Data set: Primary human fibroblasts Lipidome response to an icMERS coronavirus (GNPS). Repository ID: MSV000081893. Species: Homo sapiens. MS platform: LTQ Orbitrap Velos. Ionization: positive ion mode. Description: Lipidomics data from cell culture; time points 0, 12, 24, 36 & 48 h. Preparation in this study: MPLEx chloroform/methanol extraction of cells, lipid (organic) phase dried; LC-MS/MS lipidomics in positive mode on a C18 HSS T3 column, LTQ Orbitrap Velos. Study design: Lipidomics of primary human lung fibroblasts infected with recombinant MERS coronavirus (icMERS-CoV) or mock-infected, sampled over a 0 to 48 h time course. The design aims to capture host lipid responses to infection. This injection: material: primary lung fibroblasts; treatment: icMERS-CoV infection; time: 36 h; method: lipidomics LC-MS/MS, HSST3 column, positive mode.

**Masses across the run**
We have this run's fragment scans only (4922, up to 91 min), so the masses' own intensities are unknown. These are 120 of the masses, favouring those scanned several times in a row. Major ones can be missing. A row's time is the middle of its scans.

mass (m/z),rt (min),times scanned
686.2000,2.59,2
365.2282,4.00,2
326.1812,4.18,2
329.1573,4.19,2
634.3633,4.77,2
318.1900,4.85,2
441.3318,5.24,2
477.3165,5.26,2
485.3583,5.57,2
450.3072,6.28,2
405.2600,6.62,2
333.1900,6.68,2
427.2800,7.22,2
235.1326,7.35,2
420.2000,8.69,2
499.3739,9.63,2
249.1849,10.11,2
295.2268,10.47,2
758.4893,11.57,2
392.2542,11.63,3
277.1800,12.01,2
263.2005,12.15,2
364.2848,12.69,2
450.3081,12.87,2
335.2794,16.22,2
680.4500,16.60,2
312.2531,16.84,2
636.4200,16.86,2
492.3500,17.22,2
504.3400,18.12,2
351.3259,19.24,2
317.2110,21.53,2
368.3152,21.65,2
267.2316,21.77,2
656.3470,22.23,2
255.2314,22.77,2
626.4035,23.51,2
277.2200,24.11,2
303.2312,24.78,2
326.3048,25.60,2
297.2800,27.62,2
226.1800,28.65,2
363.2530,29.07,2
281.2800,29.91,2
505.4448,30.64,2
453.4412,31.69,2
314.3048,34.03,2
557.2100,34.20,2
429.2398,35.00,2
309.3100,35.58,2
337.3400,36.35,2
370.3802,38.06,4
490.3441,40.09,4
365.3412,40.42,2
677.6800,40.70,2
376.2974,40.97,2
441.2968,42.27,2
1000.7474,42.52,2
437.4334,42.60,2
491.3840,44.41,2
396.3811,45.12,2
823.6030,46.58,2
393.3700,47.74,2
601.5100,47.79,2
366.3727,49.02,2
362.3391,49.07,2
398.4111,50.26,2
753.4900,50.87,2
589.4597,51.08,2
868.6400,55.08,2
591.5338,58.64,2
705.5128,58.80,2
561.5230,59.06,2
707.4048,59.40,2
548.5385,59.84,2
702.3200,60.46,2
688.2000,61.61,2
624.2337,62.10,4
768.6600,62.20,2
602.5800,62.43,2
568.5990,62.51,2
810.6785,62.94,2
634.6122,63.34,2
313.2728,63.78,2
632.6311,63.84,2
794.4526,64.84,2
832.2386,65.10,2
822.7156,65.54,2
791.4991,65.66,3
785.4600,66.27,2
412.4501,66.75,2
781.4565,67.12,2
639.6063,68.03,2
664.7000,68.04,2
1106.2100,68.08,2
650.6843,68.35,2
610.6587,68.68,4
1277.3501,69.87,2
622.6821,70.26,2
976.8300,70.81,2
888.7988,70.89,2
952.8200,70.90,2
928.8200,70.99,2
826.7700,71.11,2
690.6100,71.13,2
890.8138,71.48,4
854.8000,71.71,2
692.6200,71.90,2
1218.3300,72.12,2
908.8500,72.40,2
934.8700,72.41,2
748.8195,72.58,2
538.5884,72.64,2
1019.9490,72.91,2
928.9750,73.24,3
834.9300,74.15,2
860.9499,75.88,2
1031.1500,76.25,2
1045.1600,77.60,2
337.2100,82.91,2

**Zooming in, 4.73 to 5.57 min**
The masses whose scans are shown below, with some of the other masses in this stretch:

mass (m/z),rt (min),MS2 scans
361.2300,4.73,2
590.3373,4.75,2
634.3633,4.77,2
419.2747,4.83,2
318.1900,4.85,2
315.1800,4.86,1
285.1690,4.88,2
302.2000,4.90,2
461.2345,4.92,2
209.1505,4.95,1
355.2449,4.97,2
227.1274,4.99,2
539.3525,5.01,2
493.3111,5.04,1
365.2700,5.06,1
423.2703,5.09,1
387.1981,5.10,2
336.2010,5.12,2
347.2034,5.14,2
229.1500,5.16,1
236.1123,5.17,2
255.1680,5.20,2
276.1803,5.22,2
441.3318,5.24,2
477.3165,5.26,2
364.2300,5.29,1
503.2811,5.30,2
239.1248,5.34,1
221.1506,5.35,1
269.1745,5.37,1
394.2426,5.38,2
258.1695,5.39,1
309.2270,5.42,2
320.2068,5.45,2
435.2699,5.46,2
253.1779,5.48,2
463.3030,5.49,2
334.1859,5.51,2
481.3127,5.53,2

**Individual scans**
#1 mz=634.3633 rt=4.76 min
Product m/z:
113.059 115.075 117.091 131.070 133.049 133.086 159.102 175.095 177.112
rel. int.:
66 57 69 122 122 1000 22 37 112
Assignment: Ion C27H56NO15+, likely [M+NH4]+ of C27H52O15; structure open. (p = 0.88).
Peaks:
- m/z 113.059 C6H9O2+
- m/z 115.075 C6H11O2+
- m/z 117.091 C6H13O2+
- m/z 131.070 C6H11O3+
- m/z 133.049 C5H9O4+
- m/z 133.086 C6H13O3+
- m/z 177.112 C8H17O4+
Chance of each structure for C27H52O15 [M+NH4]+:
- C=COCCOCCOCCOCCOCCOCCOCCOCCOCCOCCOCCOCCOC(=O)O (in silico) 9%
- CC(=O)OCCOCCOCCOCCOCCOCCOCCOCCOCCOCCOCCOCCC(=O)O 3%
- C=COC(=O)OCCOCCOCCOCCOCCOCCOCCOCCOCCOCCOCCOCCO (in silico) 3%
- not listed 85%

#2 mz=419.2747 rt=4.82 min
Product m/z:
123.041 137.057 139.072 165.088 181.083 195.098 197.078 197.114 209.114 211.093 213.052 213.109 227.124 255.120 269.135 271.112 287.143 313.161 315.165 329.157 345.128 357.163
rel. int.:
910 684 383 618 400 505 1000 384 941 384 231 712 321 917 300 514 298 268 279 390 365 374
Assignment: Not annotated.

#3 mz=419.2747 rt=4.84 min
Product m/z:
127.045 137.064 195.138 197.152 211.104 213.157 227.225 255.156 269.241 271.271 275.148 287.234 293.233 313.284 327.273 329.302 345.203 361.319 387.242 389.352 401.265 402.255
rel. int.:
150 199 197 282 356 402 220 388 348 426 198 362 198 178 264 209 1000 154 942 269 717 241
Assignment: Precursor loses H2O to 401.265, C5H8O4 to 287.234.

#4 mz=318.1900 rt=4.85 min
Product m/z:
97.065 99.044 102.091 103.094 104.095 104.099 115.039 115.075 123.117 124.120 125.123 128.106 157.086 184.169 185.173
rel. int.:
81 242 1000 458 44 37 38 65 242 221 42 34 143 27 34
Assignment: Tentative composition C15H28NO6+. This spectrum alone may not be enough to confirm it. (p = 0.69).
Peaks:
- m/z 97.065 C6H9O+
- m/z 99.044 C5H7O2+
- m/z 115.075 C6H11O2+
- m/z 123.117 C9H15+
- m/z 157.086 C8H13O3+

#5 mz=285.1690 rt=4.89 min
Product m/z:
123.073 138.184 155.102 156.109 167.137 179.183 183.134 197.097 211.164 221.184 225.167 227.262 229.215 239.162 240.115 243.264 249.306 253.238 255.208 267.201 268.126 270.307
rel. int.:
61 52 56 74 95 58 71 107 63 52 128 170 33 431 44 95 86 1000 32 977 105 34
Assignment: Tentative composition C15H25O5+. Another ion of the same compound would help confirm this. Some main peaks are unassigned, so the spectrum may be mixed.

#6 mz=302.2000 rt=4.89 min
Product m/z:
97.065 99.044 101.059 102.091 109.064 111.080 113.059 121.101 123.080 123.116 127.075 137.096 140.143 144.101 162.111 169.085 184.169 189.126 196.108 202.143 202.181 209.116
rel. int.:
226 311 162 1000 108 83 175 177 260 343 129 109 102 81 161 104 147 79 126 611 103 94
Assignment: Small ions: 140.143 C9H18N+, 123.116 C9H15+, 121.101 C9H13+.

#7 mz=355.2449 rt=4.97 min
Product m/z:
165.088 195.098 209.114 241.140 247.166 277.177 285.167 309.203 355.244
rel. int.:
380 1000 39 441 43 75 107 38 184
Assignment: Tentative formulas, best first: C18H36NaO5+, score 0.12.

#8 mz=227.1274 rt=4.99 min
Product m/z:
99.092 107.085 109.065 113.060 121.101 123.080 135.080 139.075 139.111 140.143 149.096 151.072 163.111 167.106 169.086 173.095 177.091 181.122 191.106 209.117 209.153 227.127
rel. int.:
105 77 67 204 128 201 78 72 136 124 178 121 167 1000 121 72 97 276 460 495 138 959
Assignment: Ion C12H19O4+, likely [M+H]+ of C12H18O4; structure open. (p = 0.90).
Peaks:
- m/z 107.085 C8H11+
- m/z 109.065 C7H9O+
- m/z 113.060 C6H9O2+
- m/z 121.101 C9H13+
- m/z 123.080 C8H11O+
- m/z 135.080 C9H11O+ (loss of C3H8O3)
- m/z 139.075 C8H11O2+ (loss of C4H8O2)
- m/z 139.111 C9H15O+ (loss of C3H4O3)
- m/z 149.096 C10H13O+ (loss of C2H6O3)
- m/z 163.111 C11H15O+ (loss of CH2O2 + H2O)
- m/z 167.106 C10H15O2+ (loss of C2H4O2)
- m/z 169.086 C9H13O3+ (loss of C3H6O)
- m/z 173.095 C12H13O+ (loss of 3 H2O)
- m/z 177.091 C11H13O2+
- m/z 181.122 C11H17O2+ (loss of CH2O2)
- m/z 191.106 C12H15O2+ (loss of 2 H2O)
- m/z 209.117 C12H17O3+ (loss of H2O)
- m/z 227.127 C12H19O4+ precursor

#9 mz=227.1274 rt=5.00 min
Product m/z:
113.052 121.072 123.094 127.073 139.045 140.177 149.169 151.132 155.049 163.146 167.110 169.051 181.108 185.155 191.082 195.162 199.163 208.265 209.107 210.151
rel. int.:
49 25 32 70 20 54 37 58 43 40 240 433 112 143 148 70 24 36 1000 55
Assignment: Ion formula C12H19O4+; adduct and structure open. This scan alone may not settle the call. Some main peaks are unassigned, so the spectrum may be mixed.

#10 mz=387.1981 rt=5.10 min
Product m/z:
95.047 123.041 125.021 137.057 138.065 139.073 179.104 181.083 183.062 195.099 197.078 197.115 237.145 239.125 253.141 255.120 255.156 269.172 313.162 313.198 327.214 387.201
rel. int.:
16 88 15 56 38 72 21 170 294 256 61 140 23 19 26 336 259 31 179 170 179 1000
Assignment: Ion C17H32NaO8+, likely [M+Na]+ of C17H32O8; structure open. (p = 0.83).
Peaks:
- m/z 95.047 C4H8NaO+
- m/z 123.041 C5H8NaO2+
- m/z 125.021 C4H6NaO3+
- m/z 137.057 C6H10NaO2+
- m/z 139.073 C6H12NaO2+
- m/z 179.104 C9H16NaO2+
- m/z 181.083 C8H14NaO3+
- m/z 183.062 C7H12NaO4+
- m/z 195.099 C9H16NaO3+
- m/z 197.078 C8H14NaO4+
- m/z 197.115 C9H18NaO3+
- m/z 237.145 C12H22NaO3+
- m/z 239.125 C11H20NaO4+
- m/z 255.120 C11H20NaO5+
- m/z 255.156 C12H24NaO4+
- m/z 313.198 C15H30NaO5+ (loss of C2H2O3)
- m/z 387.201 C17H32NaO8+ precursor

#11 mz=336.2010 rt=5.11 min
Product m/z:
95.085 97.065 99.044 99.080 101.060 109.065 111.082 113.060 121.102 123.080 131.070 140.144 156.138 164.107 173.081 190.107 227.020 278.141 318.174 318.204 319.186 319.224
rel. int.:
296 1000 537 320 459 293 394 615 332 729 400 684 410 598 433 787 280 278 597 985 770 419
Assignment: Tentative composition C15H30NO7+. Another ion of the same compound would help confirm this. (p = 0.61).
Peaks:
- m/z 95.085 C7H11+
- m/z 97.065 C6H9O+
- m/z 99.044 C5H7O2+
- m/z 99.080 C6H11O+
- m/z 101.060 C5H9O2+
- m/z 109.065 C7H9O+
- m/z 113.060 C6H9O2+
- m/z 123.080 C8H11O+
- m/z 131.070 C6H11O3+
- m/z 140.144 C9H18N+
- m/z 156.138 C9H18NO+
- m/z 164.107 C10H14NO+
- m/z 173.081 C8H13O4+
- m/z 190.107 C8H16NO4+

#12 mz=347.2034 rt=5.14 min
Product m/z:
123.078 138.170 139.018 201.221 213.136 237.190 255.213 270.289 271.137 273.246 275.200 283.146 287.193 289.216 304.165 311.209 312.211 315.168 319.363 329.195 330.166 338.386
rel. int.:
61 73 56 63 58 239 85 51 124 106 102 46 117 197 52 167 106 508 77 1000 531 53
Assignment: Unknown.

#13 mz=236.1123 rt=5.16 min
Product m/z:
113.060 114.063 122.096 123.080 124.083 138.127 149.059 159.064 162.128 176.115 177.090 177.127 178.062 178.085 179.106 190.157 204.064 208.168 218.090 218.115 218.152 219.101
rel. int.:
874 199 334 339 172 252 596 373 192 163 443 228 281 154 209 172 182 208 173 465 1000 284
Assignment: Not annotated.

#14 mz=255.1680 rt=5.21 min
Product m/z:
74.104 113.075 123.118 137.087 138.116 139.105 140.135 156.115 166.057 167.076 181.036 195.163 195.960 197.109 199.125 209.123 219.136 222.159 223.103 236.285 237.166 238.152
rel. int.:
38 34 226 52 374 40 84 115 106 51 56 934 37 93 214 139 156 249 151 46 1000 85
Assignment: Tentative composition C13H23N2O3+. This scan alone may not settle the call. Some main peaks are unassigned, so the spectrum may be mixed.

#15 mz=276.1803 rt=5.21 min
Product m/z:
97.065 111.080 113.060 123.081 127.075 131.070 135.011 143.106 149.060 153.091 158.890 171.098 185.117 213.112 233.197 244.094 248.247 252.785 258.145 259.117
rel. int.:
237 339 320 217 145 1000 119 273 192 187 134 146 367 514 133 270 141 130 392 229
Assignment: Tentative formulas, best first: C13H26NO5+, score 0.30. Precursor loses C3H9NO2 to 185.117.

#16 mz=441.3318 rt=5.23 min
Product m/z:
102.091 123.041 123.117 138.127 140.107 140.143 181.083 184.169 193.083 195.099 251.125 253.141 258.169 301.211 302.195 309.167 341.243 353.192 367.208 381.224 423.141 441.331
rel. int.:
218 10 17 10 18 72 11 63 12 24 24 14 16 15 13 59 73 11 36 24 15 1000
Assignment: Ion C24H45N2O5+, likely [M+H]+ of C24H44N2O5; structure open. (p = 0.91).
Peaks:
- m/z 102.091 C5H12NO+
- m/z 123.117 C9H15+
- m/z 138.127 C9H16N+
- m/z 140.107 C8H14NO+
- m/z 140.143 C9H18N+
- m/z 184.169 C11H22NO+
- m/z 193.083 C6H13N2O5+
- m/z 195.099 C6H15N2O5+
- m/z 258.169 C13H24NO4+
- m/z 301.211 C15H29N2O4+
- m/z 302.195 C15H28NO5+
- m/z 341.243 C18H33N2O4+
- m/z 441.331 C24H45N2O5+ precursor

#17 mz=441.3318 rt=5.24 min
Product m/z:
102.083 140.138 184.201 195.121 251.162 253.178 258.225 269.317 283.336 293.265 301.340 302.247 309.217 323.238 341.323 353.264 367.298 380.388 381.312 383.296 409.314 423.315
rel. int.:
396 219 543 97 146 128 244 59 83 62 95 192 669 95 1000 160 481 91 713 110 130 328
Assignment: Tentative composition C24H45N2O5+. This scan alone may not settle the call.

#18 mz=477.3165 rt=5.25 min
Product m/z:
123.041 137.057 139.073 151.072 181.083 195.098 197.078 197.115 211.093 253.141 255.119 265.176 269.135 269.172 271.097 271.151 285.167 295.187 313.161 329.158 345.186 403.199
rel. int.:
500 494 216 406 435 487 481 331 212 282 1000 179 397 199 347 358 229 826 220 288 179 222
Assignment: Tentative formulas, best first: C26H46NaO6+, score 0.10.

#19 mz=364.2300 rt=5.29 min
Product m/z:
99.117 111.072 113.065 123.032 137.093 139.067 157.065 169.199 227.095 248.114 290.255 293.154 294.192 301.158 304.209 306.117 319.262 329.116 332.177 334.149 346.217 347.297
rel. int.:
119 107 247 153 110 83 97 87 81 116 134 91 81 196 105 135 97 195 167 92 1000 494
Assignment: Precursor loses C2H4O2 to 304.209. Small ions: 99.117 C7H15+.

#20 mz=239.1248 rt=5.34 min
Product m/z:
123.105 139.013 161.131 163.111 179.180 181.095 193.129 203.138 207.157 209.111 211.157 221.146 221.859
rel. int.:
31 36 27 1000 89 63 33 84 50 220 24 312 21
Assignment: Tentative composition C11H20NaO4+. (p = 0.59).
Peaks:
- m/z 163.111 C11H15O+

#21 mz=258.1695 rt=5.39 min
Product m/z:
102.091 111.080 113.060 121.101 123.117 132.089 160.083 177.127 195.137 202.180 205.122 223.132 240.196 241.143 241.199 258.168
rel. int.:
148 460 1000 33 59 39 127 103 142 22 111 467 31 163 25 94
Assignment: Ion C13H24NO4+, likely [M+NH4]+ of C13H20O4; structure open. (p = 0.99).
Peaks:
- m/z 111.080 C7H11O+
- m/z 113.060 C6H9O2+
- m/z 123.117 C9H15+
- m/z 177.127 C12H17O+
- m/z 195.137 C12H19O2+ (loss of CH5NO2)
- m/z 205.122 C13H17O2+ (loss of 2 H2O + NH3)
- m/z 223.132 C13H19O3+ (loss of H2O + NH3)
- m/z 241.143 C13H21O4+ (loss of NH3)
- m/z 258.168 C13H24NO4+ precursor

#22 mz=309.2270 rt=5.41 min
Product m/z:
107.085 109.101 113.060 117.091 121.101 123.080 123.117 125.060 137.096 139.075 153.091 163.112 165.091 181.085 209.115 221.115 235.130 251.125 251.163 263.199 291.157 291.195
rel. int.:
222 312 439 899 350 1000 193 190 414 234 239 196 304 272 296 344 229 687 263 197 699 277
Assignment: Tentative composition C15H33O6+. (p = 0.59).
Peaks:
- m/z 107.085 C8H11+
- m/z 109.101 C8H13+
- m/z 113.060 C6H9O2+
- m/z 117.091 C6H13O2+
- m/z 121.101 C9H13+
- m/z 123.080 C8H11O+
- m/z 123.117 C9H15+
- m/z 125.060 C7H9O2+
- m/z 137.096 C9H13O+
- m/z 139.075 C8H11O2+
- m/z 153.091 C9H13O2+
- m/z 163.112 C11H15O+
- m/z 165.091 C10H13O2+
Chance of each structure for C15H32O6 [M+H]+:
- PPG (5), CC(O)COC(C)COC(C)COC(C)COC(C)CO 23%
- 1,2,3-Tris((1-ethoxy)ethoxy)propane, CCOC(C)OCC(COC(C)OCC)OC(C)OCC 8%
- not listed 69%

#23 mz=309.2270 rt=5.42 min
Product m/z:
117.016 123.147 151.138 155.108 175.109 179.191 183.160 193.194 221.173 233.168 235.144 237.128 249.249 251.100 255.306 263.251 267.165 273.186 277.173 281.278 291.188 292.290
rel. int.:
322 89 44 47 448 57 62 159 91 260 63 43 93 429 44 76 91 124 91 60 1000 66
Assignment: Tentative composition C15H33O6+. This scan alone may not settle the call. Some main peaks are unassigned, so the spectrum may be mixed.

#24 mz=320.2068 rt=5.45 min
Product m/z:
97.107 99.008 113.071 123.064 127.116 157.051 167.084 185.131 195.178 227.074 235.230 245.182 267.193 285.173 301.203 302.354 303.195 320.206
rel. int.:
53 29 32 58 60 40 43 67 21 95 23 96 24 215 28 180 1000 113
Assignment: Ion formula C15H30NO6+; adduct and structure open. This scan alone may not settle the call. Some main peaks are unassigned, so the spectrum may be mixed.

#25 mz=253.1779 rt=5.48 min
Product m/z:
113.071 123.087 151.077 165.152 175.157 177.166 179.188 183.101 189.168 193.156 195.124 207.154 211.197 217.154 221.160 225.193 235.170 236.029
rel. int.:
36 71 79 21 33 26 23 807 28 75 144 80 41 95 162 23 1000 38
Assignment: Tentative composition C15H25O3+. This spectrum alone may not be enough to confirm it. (p = 0.61).
Peaks:
- m/z 183.101 C10H15O3+ (loss of C5H10)
- m/z 235.170 C15H23O2+ (loss of H2O)

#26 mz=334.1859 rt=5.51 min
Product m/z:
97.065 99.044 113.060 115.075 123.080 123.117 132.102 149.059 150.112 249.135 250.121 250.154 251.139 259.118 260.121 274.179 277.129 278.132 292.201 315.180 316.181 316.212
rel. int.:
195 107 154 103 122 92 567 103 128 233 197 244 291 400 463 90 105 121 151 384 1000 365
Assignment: Small ions: 150.112 C6H16NO3+, 123.117 C9H15+.

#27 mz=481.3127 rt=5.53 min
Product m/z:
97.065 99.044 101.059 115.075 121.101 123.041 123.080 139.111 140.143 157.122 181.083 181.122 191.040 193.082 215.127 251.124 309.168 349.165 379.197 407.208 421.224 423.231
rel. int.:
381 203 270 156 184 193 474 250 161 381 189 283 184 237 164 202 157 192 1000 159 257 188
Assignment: Small ions: 140.143 C9H18N+, 121.101 C9H13+.

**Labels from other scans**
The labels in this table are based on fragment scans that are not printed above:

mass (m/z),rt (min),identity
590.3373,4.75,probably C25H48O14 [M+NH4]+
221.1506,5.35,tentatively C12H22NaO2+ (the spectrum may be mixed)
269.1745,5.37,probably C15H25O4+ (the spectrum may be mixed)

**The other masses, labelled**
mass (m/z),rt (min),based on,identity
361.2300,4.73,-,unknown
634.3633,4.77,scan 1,probably C27H52O15 [M+NH4]+
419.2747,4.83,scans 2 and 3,unknown
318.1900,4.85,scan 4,tentatively C15H28NO6+
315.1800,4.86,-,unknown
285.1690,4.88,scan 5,tentatively C15H25O5+ (the spectrum may be mixed)
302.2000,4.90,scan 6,unknown
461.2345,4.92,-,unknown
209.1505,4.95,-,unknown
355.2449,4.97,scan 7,unknown
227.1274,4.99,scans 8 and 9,probably C12H18O4 [M+H]+
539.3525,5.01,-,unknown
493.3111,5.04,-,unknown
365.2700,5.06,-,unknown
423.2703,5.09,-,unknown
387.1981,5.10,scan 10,probably C17H32O8 [M+Na]+
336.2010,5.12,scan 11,tentatively C15H30NO7+
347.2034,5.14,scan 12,unknown
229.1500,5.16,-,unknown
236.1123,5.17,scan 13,unknown
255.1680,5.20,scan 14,tentatively C13H23N2O3+ (the spectrum may be mixed)
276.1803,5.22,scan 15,unknown
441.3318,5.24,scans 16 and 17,probably C24H44N2O5 [M+H]+
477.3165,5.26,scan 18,unknown
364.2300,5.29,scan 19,unknown
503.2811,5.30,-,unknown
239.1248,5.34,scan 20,tentatively C11H20NaO4+
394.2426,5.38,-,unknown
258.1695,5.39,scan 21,probably C13H20O4 [M+NH4]+
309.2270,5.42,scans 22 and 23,tentatively C15H33O6+
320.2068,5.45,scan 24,probably C15H30NO6+ (the spectrum may be mixed)
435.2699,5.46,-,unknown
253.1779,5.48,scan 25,tentatively C15H25O3+
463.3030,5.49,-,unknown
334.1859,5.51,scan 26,unknown
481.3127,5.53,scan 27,unknown